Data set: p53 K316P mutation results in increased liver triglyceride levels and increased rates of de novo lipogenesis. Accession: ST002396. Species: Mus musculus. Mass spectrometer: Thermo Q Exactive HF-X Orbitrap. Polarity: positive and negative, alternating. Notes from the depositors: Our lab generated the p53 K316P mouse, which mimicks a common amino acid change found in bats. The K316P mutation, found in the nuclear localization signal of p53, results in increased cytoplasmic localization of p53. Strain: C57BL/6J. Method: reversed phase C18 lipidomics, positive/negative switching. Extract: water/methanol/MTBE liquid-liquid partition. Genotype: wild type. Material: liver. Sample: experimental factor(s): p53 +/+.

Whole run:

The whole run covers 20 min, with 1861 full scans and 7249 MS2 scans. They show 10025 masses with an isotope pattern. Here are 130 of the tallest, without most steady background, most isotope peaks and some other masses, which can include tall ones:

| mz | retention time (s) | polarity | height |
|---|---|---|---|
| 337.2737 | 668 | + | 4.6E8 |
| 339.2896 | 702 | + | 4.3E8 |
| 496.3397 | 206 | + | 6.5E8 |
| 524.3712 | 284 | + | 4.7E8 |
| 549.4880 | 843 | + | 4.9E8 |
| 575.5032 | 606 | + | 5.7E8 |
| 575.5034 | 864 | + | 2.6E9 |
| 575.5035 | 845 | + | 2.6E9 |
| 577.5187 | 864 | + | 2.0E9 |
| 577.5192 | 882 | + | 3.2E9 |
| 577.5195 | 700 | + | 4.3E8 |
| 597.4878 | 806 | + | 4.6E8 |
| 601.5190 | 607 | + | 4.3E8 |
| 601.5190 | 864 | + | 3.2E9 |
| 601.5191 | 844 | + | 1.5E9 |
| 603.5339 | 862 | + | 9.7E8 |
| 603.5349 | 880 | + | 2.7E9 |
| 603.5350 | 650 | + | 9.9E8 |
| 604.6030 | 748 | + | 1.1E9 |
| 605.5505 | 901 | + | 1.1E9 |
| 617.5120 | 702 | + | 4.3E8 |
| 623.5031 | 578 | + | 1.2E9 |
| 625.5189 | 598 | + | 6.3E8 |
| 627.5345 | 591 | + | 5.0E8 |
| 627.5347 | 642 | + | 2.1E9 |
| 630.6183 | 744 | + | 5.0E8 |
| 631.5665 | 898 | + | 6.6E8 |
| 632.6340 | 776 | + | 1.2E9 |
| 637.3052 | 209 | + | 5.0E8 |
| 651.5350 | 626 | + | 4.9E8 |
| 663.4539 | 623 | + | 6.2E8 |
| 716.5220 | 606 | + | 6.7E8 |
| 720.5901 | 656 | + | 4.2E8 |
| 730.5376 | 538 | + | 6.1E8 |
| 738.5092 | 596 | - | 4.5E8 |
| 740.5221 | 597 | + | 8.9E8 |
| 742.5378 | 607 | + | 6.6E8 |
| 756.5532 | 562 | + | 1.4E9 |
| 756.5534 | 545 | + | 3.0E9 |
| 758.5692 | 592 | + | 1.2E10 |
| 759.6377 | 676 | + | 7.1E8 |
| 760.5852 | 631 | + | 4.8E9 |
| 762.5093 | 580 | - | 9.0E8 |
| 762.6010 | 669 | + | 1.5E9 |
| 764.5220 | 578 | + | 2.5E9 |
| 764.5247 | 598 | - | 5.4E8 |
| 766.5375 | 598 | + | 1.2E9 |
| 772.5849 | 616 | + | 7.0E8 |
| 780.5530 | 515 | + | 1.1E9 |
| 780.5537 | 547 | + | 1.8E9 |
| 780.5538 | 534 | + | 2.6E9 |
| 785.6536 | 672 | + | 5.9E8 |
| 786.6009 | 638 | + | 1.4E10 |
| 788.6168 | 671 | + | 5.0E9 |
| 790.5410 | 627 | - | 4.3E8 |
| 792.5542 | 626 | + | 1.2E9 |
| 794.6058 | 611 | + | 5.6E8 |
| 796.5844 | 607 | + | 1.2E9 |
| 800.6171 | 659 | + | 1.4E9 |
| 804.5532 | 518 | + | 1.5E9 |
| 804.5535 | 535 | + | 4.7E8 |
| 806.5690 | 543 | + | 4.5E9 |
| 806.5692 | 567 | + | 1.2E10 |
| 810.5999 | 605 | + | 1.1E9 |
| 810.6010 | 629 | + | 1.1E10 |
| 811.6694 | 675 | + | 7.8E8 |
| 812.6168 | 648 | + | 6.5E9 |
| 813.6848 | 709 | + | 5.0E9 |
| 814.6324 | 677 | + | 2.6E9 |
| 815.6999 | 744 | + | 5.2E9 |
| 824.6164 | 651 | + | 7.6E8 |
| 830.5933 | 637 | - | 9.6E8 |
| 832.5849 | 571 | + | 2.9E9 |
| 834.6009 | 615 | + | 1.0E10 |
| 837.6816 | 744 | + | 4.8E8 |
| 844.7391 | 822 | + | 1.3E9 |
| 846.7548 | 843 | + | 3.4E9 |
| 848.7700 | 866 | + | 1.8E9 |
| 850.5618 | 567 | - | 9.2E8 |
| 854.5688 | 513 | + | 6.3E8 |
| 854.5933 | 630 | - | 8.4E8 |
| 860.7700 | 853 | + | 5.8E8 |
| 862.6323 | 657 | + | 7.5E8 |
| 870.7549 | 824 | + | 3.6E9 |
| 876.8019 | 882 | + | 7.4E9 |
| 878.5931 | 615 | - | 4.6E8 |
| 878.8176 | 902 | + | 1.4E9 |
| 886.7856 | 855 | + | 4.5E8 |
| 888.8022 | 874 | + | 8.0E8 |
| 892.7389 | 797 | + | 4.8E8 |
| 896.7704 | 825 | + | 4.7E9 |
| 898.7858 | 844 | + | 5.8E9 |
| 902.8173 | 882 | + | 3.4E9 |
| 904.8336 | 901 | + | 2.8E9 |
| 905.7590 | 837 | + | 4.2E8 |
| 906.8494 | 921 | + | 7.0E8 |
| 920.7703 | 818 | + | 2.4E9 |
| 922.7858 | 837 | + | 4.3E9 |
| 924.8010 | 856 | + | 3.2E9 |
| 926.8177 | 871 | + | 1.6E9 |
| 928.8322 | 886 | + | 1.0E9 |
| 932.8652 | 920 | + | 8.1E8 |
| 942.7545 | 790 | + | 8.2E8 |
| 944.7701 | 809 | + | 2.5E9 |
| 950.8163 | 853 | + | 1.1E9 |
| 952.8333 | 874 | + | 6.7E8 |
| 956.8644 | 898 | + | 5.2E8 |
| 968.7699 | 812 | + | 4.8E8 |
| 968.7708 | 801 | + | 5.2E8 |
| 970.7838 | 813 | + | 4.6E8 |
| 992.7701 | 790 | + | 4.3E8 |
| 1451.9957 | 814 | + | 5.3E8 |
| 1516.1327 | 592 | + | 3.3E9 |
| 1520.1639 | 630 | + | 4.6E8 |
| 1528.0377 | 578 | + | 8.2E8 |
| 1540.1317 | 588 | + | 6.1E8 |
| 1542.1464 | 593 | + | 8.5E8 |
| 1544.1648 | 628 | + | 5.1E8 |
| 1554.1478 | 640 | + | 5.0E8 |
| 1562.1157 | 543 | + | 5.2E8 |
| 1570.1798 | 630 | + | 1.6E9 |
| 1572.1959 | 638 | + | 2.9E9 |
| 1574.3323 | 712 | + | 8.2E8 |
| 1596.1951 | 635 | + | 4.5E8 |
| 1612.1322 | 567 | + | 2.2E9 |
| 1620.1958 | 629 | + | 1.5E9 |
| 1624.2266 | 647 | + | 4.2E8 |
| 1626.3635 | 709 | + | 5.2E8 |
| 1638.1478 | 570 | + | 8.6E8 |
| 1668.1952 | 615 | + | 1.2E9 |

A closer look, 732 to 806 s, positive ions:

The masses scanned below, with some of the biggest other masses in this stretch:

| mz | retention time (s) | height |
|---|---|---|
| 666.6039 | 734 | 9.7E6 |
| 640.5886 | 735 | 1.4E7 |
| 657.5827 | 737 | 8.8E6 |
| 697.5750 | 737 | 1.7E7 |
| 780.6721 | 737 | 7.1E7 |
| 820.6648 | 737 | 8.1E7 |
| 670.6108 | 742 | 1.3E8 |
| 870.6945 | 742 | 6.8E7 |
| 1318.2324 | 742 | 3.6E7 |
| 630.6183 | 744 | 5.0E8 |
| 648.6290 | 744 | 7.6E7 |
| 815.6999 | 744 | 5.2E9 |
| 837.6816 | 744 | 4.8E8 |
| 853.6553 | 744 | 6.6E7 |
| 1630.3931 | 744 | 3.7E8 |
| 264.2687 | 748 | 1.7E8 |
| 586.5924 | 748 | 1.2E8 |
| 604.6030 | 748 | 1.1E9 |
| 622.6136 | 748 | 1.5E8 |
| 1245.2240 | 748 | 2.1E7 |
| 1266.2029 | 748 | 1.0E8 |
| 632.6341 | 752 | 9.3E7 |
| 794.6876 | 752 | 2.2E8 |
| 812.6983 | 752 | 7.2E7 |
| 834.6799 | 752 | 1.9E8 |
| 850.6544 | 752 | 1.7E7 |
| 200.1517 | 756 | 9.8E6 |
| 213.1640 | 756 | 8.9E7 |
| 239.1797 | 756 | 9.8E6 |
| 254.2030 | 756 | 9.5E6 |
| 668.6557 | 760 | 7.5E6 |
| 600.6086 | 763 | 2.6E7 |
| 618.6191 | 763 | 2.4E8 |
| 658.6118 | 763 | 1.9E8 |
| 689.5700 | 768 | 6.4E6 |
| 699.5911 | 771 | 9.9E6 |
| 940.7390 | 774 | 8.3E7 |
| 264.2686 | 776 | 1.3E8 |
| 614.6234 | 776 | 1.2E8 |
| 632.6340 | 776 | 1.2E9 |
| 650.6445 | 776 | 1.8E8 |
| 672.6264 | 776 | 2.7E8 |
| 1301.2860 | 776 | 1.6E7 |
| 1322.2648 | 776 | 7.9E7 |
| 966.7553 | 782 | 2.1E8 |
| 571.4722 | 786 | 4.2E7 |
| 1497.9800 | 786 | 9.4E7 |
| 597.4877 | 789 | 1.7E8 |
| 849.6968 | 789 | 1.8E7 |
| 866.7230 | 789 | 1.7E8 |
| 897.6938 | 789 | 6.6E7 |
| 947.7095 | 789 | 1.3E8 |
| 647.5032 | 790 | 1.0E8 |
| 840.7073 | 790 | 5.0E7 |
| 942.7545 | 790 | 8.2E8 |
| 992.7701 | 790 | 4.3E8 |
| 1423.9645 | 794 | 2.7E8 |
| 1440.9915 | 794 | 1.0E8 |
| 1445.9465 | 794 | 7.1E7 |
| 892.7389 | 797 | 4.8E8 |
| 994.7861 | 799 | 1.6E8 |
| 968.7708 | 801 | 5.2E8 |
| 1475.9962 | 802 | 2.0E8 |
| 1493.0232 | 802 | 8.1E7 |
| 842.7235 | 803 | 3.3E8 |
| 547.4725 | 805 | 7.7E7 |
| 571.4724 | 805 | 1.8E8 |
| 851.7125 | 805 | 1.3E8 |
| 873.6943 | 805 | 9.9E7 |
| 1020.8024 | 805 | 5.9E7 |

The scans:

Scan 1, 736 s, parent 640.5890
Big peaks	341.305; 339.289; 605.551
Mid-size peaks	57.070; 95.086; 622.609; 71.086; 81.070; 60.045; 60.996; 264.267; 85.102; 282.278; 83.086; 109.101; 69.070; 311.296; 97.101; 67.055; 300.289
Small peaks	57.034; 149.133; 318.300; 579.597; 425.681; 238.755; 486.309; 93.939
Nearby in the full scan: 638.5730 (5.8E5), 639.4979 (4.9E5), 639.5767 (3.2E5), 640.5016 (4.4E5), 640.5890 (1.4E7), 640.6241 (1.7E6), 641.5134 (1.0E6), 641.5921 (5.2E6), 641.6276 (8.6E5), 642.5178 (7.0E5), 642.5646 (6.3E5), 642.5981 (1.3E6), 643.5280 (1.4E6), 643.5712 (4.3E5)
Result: Ion formula C39H78NO5+; adduct and structure open. Confidence 1.00. Likely class: Glycerolipids.
Annotated peaks: 605.551: C39H73O4+ (loss of H2O + NH3) | 341.305: C21H41O3+ | 339.289: C21H39O3+ | 311.296: C20H39O2+ | 149.133: C11H17+ | 109.101: C8H13+ | 97.101: C7H13+ | 95.086: C7H11+ | 85.102: C6H13+ | 83.086: C6H11+ | 81.070: C6H9+ | 71.086: C5H11+ | 69.070: C5H9+ | 67.055: C5H7+ | 57.070: C4H9+ | 57.034: C3H5O+

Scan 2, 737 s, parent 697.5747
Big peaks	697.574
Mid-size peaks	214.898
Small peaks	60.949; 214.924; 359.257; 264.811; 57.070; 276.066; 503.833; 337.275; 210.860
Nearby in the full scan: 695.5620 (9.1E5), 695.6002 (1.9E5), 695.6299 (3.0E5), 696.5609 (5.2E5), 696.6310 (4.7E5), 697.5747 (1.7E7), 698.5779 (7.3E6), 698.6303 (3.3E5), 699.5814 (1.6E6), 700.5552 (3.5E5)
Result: Likely inorganic or metal-containing ion. Confidence 0.65.

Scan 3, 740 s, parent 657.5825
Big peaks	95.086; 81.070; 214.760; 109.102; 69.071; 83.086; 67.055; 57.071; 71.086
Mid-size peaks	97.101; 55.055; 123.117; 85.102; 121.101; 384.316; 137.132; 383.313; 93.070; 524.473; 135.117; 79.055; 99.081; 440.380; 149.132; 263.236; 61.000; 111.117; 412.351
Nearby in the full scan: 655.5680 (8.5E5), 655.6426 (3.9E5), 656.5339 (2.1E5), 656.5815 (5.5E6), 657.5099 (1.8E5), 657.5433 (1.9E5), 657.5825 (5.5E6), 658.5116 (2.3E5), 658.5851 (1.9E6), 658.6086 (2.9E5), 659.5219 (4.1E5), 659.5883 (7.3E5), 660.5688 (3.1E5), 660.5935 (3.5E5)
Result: Tentative composition C39H78NO6+.

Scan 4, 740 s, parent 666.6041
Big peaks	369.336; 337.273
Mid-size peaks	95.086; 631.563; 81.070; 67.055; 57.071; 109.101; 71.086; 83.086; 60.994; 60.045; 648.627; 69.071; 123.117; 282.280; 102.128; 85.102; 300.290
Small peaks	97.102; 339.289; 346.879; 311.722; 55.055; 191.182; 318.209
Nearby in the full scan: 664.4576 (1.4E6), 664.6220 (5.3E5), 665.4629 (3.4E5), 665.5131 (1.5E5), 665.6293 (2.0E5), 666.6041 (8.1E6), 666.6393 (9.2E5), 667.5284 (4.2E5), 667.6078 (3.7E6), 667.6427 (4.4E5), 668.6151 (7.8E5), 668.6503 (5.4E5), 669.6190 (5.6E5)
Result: Likely formula C41H76O5 ([M+NH4]+, ion C41H80NO5+). Confidence 0.95. Likely class: Glycerolipids.
Annotated peaks: 369.336: C23H45O3+ | 337.273: C21H37O3+ | 300.290: C18H38NO2+ | 282.280: C18H36NO+ | 123.117: C9H15+ | 109.101: C8H13+ | 97.102: C7H13+ | 95.086: C7H11+ | 85.102: C6H13+ | 83.086: C6H11+ | 81.070: C6H9+ | 71.086: C5H11+ | 69.071: C5H9+ | 67.055: C5H7+ | 57.071: C4H9+ | 55.055: C4H7+

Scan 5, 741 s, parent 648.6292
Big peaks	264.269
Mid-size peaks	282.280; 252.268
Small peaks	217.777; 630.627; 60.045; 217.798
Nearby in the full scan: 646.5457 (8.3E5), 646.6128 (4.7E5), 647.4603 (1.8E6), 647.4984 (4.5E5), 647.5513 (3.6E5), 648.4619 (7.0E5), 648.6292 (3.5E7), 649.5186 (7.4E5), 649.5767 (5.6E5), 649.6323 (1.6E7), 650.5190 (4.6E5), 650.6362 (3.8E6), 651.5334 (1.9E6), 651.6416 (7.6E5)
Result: Level 3: Cer 18:1;O2/24:1 | C42H81NO3 | [M+H]+. Double-bond positions are not determined.
Annotated peaks: 282.280: C18H36NO+ | 264.269: C18H34N+

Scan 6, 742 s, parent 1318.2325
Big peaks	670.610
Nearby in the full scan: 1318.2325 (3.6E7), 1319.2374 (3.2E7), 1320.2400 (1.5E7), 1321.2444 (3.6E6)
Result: Appears at about the same time as scan 5, and together they fit one molecule, C42H81NO3, as [M+H]+ there and [2M+Na]+ here. The ion is then C84H162N2NaO6+.

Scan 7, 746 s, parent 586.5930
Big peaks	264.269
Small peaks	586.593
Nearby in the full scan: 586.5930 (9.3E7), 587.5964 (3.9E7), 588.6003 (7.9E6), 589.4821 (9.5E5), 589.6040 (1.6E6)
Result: Likely formula C40H79NO3 ([M+H-2H2O]+, ion C40H76NO+). Confidence 0.85. Likely class: Sphingolipids.
Annotated peaks: 586.593: precursor | 264.269: C18H34N+

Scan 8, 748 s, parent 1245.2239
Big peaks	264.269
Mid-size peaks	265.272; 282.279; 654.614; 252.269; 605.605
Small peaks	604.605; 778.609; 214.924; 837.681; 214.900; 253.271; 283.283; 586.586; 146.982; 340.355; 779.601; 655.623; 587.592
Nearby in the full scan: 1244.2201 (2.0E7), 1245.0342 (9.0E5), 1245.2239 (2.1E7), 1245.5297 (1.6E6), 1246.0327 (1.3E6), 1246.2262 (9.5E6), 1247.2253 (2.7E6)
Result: Ion formula C80H159N2O6+; adduct and structure open. The selected precursor is its M+1 isotope peak. Confidence 0.95.

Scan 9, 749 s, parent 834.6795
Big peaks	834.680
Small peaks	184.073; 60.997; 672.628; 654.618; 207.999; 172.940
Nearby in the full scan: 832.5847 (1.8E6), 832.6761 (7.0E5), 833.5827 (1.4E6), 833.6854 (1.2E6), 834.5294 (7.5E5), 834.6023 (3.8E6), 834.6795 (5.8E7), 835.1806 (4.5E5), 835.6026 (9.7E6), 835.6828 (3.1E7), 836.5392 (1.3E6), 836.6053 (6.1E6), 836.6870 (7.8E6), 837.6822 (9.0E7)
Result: Precursor loses C6H10O5 to 672.628, C6H12O6 to 654.618. No confident formula. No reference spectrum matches.

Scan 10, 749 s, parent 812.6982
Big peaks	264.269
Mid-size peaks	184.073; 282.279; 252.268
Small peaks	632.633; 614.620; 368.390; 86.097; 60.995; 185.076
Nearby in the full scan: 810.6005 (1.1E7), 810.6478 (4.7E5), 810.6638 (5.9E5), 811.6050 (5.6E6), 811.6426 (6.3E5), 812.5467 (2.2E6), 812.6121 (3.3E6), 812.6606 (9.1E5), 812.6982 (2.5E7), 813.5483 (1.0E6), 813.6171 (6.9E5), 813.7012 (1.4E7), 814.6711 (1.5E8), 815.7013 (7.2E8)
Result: Fragments are those of a hexosylceramide. Mass fits HexCer 18:1;O2/24:0, C48H93NO8, as [M+H]+.
Annotated peaks: 282.279: C18H36NO+ | 264.269: C18H34N+ | 252.268: C17H34N+

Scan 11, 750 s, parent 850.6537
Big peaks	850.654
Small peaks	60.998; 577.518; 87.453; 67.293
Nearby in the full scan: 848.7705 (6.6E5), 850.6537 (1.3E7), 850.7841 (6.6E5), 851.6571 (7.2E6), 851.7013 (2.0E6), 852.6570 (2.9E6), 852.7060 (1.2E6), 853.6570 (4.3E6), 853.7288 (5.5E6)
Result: Comes out with scan 10, and together they fit one molecule, C48H93NO8, as [M+H]+ there and [M+K]+ here. So this ion is probably C48H93KNO8+.

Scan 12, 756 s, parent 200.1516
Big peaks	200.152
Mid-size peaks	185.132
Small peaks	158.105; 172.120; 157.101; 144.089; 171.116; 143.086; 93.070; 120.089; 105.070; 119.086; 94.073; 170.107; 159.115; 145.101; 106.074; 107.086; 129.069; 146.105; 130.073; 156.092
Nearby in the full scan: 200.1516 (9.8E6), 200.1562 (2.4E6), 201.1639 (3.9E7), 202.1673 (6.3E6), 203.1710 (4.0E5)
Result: Precursor loses C2H4 to 172.120, C3H6 to 158.105, C4H8 to 144.089. No confident formula. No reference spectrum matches.

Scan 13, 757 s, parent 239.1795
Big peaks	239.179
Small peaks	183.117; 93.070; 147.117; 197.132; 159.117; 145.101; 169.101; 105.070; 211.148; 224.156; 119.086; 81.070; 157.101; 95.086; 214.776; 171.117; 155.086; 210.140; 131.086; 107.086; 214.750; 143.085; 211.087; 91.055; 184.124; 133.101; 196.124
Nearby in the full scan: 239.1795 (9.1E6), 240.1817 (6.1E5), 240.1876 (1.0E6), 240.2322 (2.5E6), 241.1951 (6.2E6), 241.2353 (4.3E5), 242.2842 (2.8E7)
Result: Tentative composition C18H23+. Confidence 0.77.
Annotated peaks: 239.179: precursor | 210.140: C16H18+• | 197.132: C15H17+ (loss of C3H6) | 183.117: C14H15+ (loss of C4H8) | 171.117: C13H15+ (loss of C5H8) | 169.101: C13H13+ (loss of C5H10) | 159.117: C12H15+ (loss of C6H8) | 157.101: C12H13+ (loss of C6H10) | 155.086: C12H11+ (loss of C6H12) | 147.117: C11H15+ (loss of C7H8) | 145.101: C11H13+ (loss of C7H10) | 143.085: C11H11+ (loss of C7H12) | 133.101: C10H13+ | 131.086: C10H11+ | 119.086: C9H11+ | 107.086: C8H11+ | 105.070: C8H9+ | 95.086: C7H11+ | 93.070: C7H9+ | 91.055: C7H7+ | 81.070: C6H9+

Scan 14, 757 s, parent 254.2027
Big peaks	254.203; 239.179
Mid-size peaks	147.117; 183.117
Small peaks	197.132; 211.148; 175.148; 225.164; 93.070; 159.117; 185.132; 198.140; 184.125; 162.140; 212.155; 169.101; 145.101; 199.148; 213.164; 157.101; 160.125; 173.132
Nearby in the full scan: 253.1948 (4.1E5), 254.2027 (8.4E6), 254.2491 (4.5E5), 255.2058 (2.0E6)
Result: No confident formula. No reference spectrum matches.

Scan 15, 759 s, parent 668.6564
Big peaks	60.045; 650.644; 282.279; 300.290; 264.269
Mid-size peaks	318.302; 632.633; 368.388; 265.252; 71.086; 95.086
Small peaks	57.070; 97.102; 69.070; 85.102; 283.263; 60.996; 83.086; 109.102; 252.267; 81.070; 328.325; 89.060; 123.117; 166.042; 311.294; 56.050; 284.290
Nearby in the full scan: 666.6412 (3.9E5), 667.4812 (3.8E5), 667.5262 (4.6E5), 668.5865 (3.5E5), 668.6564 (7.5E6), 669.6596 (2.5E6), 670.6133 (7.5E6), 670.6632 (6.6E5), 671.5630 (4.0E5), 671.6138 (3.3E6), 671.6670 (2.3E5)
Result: Likely the lipid Cer 42:0;O3 (C42H85NO4, [M+H]+). Confidence 0.70.
Annotated peaks: 650.644: C42H84NO3+ (loss of H2O) | 318.302: C18H40NO3+ | 311.294: C20H39O2+ | 300.290: C18H38NO2+ | 283.263: C18H35O2+ | 282.279: C18H36NO+ | 265.252: C18H33O+ | 264.269: C18H34N+ | 123.117: C9H15+ | 109.102: C8H13+ | 97.102: C7H13+ | 95.086: C7H11+ | 85.102: C6H13+ | 83.086: C6H11+ | 81.070: C6H9+ | 71.086: C5H11+ | 69.070: C5H9+ | 60.045: C2H6NO+ | 57.070: C4H9+ | 56.050: C3H6N+

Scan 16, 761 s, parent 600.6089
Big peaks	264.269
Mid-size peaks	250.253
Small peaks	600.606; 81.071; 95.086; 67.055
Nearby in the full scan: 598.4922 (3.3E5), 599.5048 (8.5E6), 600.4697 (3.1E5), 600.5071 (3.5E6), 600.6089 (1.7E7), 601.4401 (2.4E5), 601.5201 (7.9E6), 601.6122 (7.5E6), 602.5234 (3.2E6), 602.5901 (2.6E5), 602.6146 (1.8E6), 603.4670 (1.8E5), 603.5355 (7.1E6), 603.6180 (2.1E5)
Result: Tentative composition C41H78NO+. Another ion of the same compound would help confirm this. Confidence 0.73.
Annotated peaks: 600.606: precursor | 264.269: C18H34N+ | 250.253: C17H32N+

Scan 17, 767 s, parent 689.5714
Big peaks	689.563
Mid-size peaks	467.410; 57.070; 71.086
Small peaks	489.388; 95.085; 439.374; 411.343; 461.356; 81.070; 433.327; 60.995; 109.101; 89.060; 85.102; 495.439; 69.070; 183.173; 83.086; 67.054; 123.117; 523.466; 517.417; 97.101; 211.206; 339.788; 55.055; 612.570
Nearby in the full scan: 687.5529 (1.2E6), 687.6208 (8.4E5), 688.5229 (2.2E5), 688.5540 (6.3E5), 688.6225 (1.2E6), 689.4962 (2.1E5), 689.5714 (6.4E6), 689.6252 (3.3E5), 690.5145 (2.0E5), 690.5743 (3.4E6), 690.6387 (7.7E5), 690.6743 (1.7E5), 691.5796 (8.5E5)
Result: Small ions: 123.117 C9H15+, 97.101 C7H13+, 95.085 C7H11+, 89.060 C4H9O2+, 85.102 C6H13+, 83.086 C6H11+, 81.070 C6H9+, 71.086 C5H11+, 69.070 C5H9+, 67.054 C5H7+, 57.070 C4H9+, 55.055 C4H7+. No confident formula. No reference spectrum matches.

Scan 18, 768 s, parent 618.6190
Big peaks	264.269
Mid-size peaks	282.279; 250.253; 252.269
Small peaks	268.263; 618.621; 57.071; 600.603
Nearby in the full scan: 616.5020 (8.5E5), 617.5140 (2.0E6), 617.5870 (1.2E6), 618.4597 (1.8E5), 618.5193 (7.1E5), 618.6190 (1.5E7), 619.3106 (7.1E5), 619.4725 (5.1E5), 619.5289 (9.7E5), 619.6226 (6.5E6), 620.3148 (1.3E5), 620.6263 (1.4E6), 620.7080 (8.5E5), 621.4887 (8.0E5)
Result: Lipid: Cer 18:1;O2/23:0 (C41H81NO3, [M+H-H2O]+). Double-bond positions are not determined.
Annotated peaks: 618.621: precursor | 282.279: C18H36NO+ | 264.269: C18H34N+ | 252.269: C17H34N+ | 250.253: C17H32N+

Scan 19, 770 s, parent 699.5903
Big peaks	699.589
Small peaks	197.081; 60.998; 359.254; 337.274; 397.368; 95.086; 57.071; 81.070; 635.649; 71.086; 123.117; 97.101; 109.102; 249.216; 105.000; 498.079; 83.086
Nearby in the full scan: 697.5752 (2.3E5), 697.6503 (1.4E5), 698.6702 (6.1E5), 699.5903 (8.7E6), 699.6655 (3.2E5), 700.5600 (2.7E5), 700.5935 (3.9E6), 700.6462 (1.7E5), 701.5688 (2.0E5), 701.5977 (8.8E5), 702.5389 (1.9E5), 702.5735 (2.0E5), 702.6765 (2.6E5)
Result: Small ions: 123.117 C9H15+, 109.102 C8H13+, 97.101 C7H13+, 95.086 C7H11+, 83.086 C6H11+, 81.070 C6H9+, 71.086 C5H11+, 57.071 C4H9+. No confident formula. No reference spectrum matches.

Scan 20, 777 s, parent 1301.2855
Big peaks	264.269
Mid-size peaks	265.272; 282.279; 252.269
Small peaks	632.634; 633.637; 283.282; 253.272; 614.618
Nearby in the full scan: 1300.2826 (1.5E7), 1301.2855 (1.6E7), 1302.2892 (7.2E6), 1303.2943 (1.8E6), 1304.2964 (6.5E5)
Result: Ion formula C84H167N2O6+; adduct and structure open. The selected precursor is its M+1 isotope peak. Confidence 0.93.

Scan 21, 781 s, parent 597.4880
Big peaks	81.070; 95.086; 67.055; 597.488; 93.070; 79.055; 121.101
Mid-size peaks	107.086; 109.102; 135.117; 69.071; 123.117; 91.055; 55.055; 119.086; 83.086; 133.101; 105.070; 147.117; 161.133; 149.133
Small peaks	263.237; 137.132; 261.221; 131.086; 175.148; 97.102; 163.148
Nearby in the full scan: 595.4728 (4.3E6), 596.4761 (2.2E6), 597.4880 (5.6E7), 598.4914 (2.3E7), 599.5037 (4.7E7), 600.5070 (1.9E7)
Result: Ion formula C39H65O4+; adduct and structure open. Confidence 1.00. Likely class: Glycerolipids.
Annotated peaks: 597.488: precursor | 263.237: C18H31O+ | 261.221: C18H29O+ | 175.148: C13H19+ | 163.148: C12H19+ | 161.133: C12H17+ | 149.133: C11H17+ | 147.117: C11H15+ | 137.132: C10H17+ | 135.117: C10H15+ | 133.101: C10H13+ | 131.086: C10H11+ | 123.117: C9H15+ | 121.101: C9H13+ | 119.086: C9H11+ | 109.102: C8H13+ | 107.086: C8H11+ | 105.070: C8H9+ | 97.102: C7H13+ | 95.086: C7H11+ | 93.070: C7H9+ | 91.055: C7H7+ | 83.086: C6H11+ | 81.070: C6H9+ | 79.055: C6H7+ | 69.071: C5H9+ | 67.055: C5H7+ | 55.055: C4H7+

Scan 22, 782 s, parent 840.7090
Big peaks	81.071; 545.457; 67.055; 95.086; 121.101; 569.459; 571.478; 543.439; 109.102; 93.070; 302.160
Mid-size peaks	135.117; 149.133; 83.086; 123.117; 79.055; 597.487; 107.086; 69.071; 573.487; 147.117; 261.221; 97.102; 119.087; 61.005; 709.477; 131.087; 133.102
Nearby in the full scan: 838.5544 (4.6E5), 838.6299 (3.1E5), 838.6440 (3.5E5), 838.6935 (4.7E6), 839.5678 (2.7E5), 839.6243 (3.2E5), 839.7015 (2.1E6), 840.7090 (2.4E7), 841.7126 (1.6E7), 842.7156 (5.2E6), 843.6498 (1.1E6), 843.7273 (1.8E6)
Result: Ion formula C53H94NO6+; adduct and structure open. Confidence 0.99. Likely class: Glycerolipids.
Annotated peaks: 569.459: C37H61O4+ | 545.457: C35H61O4+ | 302.160: C14H24NO6+ | 261.221: C18H29O+ | 149.133: C11H17+ | 147.117: C11H15+ | 135.117: C10H15+ | 133.102: C10H13+ | 131.087: C10H11+ | 123.117: C9H15+ | 121.101: C9H13+ | 119.087: C9H11+ | 109.102: C8H13+ | 107.086: C8H11+ | 97.102: C7H13+ | 95.086: C7H11+ | 93.070: C7H9+ | 83.086: C6H11+ | 81.071: C6H9+ | 79.055: C6H7+ | 69.071: C5H9+ | 67.055: C5H7+

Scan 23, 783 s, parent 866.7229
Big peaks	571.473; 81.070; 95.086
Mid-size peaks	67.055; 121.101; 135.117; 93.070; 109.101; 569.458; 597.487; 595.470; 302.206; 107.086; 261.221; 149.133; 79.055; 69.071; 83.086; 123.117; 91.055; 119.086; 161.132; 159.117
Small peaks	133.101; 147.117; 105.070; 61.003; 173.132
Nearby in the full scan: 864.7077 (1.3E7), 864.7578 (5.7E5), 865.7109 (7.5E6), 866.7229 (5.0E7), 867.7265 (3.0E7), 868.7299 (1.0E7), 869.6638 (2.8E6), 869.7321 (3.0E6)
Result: Lipid: TG 52:7 (C55H92O6, [M+NH4]+).
Annotated peaks: 571.473: C37H63O4+ | 569.458: C37H61O4+ | 261.221: C18H29O+ | 161.132: C12H17+ | 159.117: C12H15+ | 149.133: C11H17+ | 147.117: C11H15+ | 135.117: C10H15+ | 133.101: C10H13+ | 123.117: C9H15+ | 121.101: C9H13+ | 119.086: C9H11+ | 109.101: C8H13+ | 107.086: C8H11+ | 105.070: C8H9+ | 95.086: C7H11+ | 93.070: C7H9+ | 91.055: C7H7+ | 83.086: C6H11+ | 81.070: C6H9+ | 79.055: C6H7+ | 69.071: C5H9+ | 67.055: C5H7+

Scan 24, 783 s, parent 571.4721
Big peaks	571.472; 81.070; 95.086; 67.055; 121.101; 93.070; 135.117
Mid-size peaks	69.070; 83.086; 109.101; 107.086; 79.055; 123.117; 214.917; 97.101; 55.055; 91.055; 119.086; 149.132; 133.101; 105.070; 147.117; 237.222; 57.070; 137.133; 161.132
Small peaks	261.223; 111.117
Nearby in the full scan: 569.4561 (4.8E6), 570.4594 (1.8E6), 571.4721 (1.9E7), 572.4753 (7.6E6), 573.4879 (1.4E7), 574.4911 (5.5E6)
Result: Appears at about the same time as scan 23, whose fragments include this mass, so it may be a piece broken off in the ion source. Without that clue: Ion formula C37H63O4+; adduct and structure open. Confidence 0.93. Likely class: Glycerolipids.
Annotated peaks: 571.472: precursor | 261.223: C18H29O+ | 237.222: C16H29O+ | 161.132: C12H17+ | 147.117: C11H15+ | 137.133: C10H17+ | 135.117: C10H15+ | 133.101: C10H13+ | 123.117: C9H15+ | 121.101: C9H13+ | 119.086: C9H11+ | 111.117: C8H15+ | 109.101: C8H13+ | 107.086: C8H11+ | 105.070: C8H9+ | 97.101: C7H13+ | 95.086: C7H11+ | 93.070: C7H9+ | 91.055: C7H7+ | 83.086: C6H11+ | 81.070: C6H9+ | 79.055: C6H7+ | 69.070: C5H9+ | 67.055: C5H7+ | 57.070: C4H9+ | 55.055: C4H7+

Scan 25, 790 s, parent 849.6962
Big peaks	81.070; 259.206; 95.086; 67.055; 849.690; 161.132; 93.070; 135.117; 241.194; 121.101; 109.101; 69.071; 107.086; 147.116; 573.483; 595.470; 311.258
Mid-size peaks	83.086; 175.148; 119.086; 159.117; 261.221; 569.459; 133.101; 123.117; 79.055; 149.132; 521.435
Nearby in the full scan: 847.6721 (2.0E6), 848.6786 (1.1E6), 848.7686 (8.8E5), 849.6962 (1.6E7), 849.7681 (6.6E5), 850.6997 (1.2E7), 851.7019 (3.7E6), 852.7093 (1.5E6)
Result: Appears at about the same time as scan 23, and the two masses fit one molecule, C55H92O6, as [M+NH4]+ there and [M+H]+ here. From this scan alone: Small ions: 161.132 C12H17+, 159.117 C12H15+, 135.117 C10H15+, 133.101 C10H13+, 123.117 C9H15+, 121.101 C9H13+, 119.086 C9H11+, 109.101 C8H13+, 107.086 C8H11+, 95.086 C7H11+, 93.070 C7H9+, 83.086 C6H11+, 81.070 C6H9+, 79.055 C6H7+, 69.071 C5H9+, 67.055 C5H7+. No confident formula. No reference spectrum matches.

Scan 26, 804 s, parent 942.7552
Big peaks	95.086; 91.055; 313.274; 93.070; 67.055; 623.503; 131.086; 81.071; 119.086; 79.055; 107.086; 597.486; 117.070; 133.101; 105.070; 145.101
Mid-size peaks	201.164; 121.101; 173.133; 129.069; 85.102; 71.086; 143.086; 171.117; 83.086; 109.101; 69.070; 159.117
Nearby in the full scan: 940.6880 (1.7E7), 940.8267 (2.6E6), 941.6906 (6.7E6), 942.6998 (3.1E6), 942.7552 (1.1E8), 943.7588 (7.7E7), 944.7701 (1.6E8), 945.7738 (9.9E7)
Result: Likely formula C61H96O6 ([M+NH4]+, ion C61H100NO6+). Confidence 0.96. Likely class: Glycerolipids.
Annotated peaks: 623.503: C41H67O4+ | 313.274: C19H37O3+ | 201.164: C15H21+ | 173.133: C13H17+ | 171.117: C13H15+ | 159.117: C12H15+ | 145.101: C11H13+ | 143.086: C11H11+ | 133.101: C10H13+ | 131.086: C10H11+ | 129.069: C10H9+ | 121.101: C9H13+ | 119.086: C9H11+ | 117.070: C9H9+ | 109.101: C8H13+ | 107.086: C8H11+ | 105.070: C8H9+ | 95.086: C7H11+ | 93.070: C7H9+ | 91.055: C7H7+ | 85.102: C6H13+ | 83.086: C6H11+ | 81.071: C6H9+ | 79.055: C6H7+ | 71.086: C5H11+ | 69.070: C5H9+ | 67.055: C5H7+

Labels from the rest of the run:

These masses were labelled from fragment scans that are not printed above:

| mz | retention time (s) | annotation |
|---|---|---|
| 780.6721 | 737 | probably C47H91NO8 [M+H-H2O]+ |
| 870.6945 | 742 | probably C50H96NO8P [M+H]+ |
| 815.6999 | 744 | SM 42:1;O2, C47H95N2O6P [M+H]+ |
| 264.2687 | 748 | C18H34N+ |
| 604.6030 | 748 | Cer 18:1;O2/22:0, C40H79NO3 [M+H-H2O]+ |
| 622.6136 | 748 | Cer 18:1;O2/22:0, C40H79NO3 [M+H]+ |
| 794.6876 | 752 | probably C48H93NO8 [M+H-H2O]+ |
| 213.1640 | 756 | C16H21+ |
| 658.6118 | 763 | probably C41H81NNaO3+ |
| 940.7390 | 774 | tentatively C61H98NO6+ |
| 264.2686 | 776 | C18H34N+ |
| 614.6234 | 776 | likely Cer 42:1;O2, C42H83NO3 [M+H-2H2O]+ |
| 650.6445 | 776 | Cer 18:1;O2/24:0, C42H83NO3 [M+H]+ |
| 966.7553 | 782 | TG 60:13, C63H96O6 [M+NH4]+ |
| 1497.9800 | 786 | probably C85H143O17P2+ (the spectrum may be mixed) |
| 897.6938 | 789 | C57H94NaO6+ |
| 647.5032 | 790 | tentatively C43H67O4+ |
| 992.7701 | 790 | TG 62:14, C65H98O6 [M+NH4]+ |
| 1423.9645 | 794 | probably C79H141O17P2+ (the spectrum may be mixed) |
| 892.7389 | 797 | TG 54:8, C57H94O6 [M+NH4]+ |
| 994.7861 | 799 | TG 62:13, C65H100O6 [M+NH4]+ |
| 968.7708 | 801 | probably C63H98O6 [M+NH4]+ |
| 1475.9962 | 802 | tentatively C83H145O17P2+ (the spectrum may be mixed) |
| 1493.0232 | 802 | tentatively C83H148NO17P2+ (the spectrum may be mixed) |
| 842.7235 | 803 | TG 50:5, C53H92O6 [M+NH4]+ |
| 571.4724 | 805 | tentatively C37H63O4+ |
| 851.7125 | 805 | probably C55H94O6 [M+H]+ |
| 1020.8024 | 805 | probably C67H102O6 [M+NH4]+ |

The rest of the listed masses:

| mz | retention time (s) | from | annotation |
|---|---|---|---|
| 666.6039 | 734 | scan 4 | probably C41H76O5 [M+NH4]+ |
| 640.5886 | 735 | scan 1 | C39H78NO5+ |
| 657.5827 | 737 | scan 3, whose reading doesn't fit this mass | unassigned |
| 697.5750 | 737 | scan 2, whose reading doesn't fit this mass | unassigned |
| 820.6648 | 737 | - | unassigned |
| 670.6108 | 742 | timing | probably [M+Na]+ of the molecule that gives 648.6290 (Cer 18:1;O2/24:1) |
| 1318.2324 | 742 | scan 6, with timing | probably [2M+Na]+ of the molecule that gives 648.6290 (Cer 18:1;O2/24:1) |
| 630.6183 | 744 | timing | probably [M+H-H2O]+ of the molecule that gives 648.6290 (Cer 18:1;O2/24:1) |
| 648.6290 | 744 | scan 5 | Cer 18:1;O2/24:1, C42H81NO3 [M+H]+ |
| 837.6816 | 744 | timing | probably [M+Na]+ of the molecule that gives 815.6999 (SM 42:1;O2) |
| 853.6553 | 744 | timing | probably [M+K]+ of the molecule that gives 815.6999 (SM 42:1;O2) |
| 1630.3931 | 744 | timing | probably [2M+H]+ of the molecule that gives 815.6999 (SM 42:1;O2) |
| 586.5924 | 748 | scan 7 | probably C40H79NO3 [M+H-2H2O]+ |
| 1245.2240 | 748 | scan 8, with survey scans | probably an isotope peak of 1244.2207 |
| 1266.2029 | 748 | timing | probably [2M+Na]+ of the molecule that gives 622.6136 (Cer 18:1;O2/22:0) |
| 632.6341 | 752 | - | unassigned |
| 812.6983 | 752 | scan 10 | HexCer 18:1;O2/24:0, C48H93NO8 [M+H]+ |
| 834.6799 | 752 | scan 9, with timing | probably [M+Na]+ of the molecule that gives 812.6983 (HexCer 18:1;O2/24:0) |
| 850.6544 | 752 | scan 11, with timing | probably [M+K]+ of the molecule that gives 812.6983 (HexCer 18:1;O2/24:0) |
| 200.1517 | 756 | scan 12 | unassigned |
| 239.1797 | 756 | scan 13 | tentatively C18H23+ |
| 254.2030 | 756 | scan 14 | unassigned |
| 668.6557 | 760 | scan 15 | likely Cer 42:0;O3, C42H85NO4 [M+H]+ |
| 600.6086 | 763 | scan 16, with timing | probably [M+H-2H2O]+ of the molecule that gives 618.6191 (Cer 18:1;O2/23:0) |
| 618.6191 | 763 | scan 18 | Cer 18:1;O2/23:0, C41H81NO3 [M+H-H2O]+ |
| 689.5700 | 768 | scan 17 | unassigned |
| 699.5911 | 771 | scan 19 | unassigned |
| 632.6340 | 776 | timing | probably [M+H-H2O]+ of the molecule that gives 650.6445 (Cer 18:1;O2/24:0) |
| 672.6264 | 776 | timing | probably [M+Na]+ of the molecule that gives 650.6445 (Cer 18:1;O2/24:0) |
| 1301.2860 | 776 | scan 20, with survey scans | probably an isotope peak of 1300.2827 |
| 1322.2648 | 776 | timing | probably [2M+Na]+ of the molecule that gives 650.6445 (Cer 18:1;O2/24:0) |
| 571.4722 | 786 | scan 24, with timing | C37H63O4+, probably an in-source fragment of the molecule that gives 866.7230 (TG 52:7) |
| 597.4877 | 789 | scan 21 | C39H65O4+ |
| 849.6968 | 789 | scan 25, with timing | probably [M+H]+ of the molecule that gives 866.7230 (TG 52:7) |
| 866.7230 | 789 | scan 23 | TG 52:7, C55H92O6 [M+NH4]+ |
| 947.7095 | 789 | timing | probably [M+Na]+ of the molecule that gives 942.7545 (C61H96O6) |
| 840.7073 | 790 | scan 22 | C53H94NO6+ |
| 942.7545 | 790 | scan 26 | probably C61H96O6 [M+NH4]+ |
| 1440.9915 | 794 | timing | probably [M+NH4]+ of the molecule that gives 1423.9645 (C79H140O17P2) |
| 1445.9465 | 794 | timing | probably [M+Na]+ of the molecule that gives 1423.9645 (C79H140O17P2) |
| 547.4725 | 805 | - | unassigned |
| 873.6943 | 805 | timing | probably [M+Na]+ of the molecule that gives 851.7125 (C55H94O6) |

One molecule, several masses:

- At 744 s, 4 masses probably come from one molecule, Cer 18:1;O2/24:1 (C42H81NO3): 648.6290 [M+H]+, 670.6108 [M+Na]+, 630.6183 [M+H-H2O]+ and 1318.2324 [2M+Na]+.
- At 744 s, 4 masses probably come from one molecule, SM 42:1;O2 (C47H95N2O6P): 815.6999 [M+H]+, 837.6816 [M+Na]+, 853.6553 [M+K]+ and 1630.3931 [2M+H]+.
- At 748 s, 2 masses probably come from one molecule, Cer 18:1;O2/22:0 (C40H79NO3): 622.6136 [M+H]+ and 1266.2029 [2M+Na]+.
- At 752 s, 3 masses probably come from one molecule, HexCer 18:1;O2/24:0 (C48H93NO8): 812.6983 [M+H]+, 834.6799 [M+Na]+ and 850.6544 [M+K]+.
- At 763 s, 2 masses probably come from one molecule, Cer 18:1;O2/23:0 (C41H81NO3): 618.6191 [M+H-H2O]+ and 600.6086 [M+H-2H2O]+.
- At 776 s, 4 masses probably come from one molecule, Cer 18:1;O2/24:0 (C42H83NO3): 650.6445 [M+H]+, 672.6264 [M+Na]+, 632.6340 [M+H-H2O]+ and 1322.2648 [2M+Na]+.
- At 789 s, 3 masses probably come from one molecule, TG 52:7 (C55H92O6): 866.7230 [M+NH4]+, 849.6968 [M+H]+ and 571.4722 fragment.
- At 790 s, 2 masses probably come from one molecule, C61H96O6: 942.7545 [M+NH4]+ and 947.7095 [M+Na]+.
- At 794 s, 3 masses probably come from one molecule, C79H140O17P2: 1423.9645 [M+H]+, 1445.9465 [M+Na]+ and 1440.9915 [M+NH4]+.
- At 805 s, 2 masses probably come from one molecule, C55H94O6: 851.7125 [M+H]+ and 873.6943 [M+Na]+.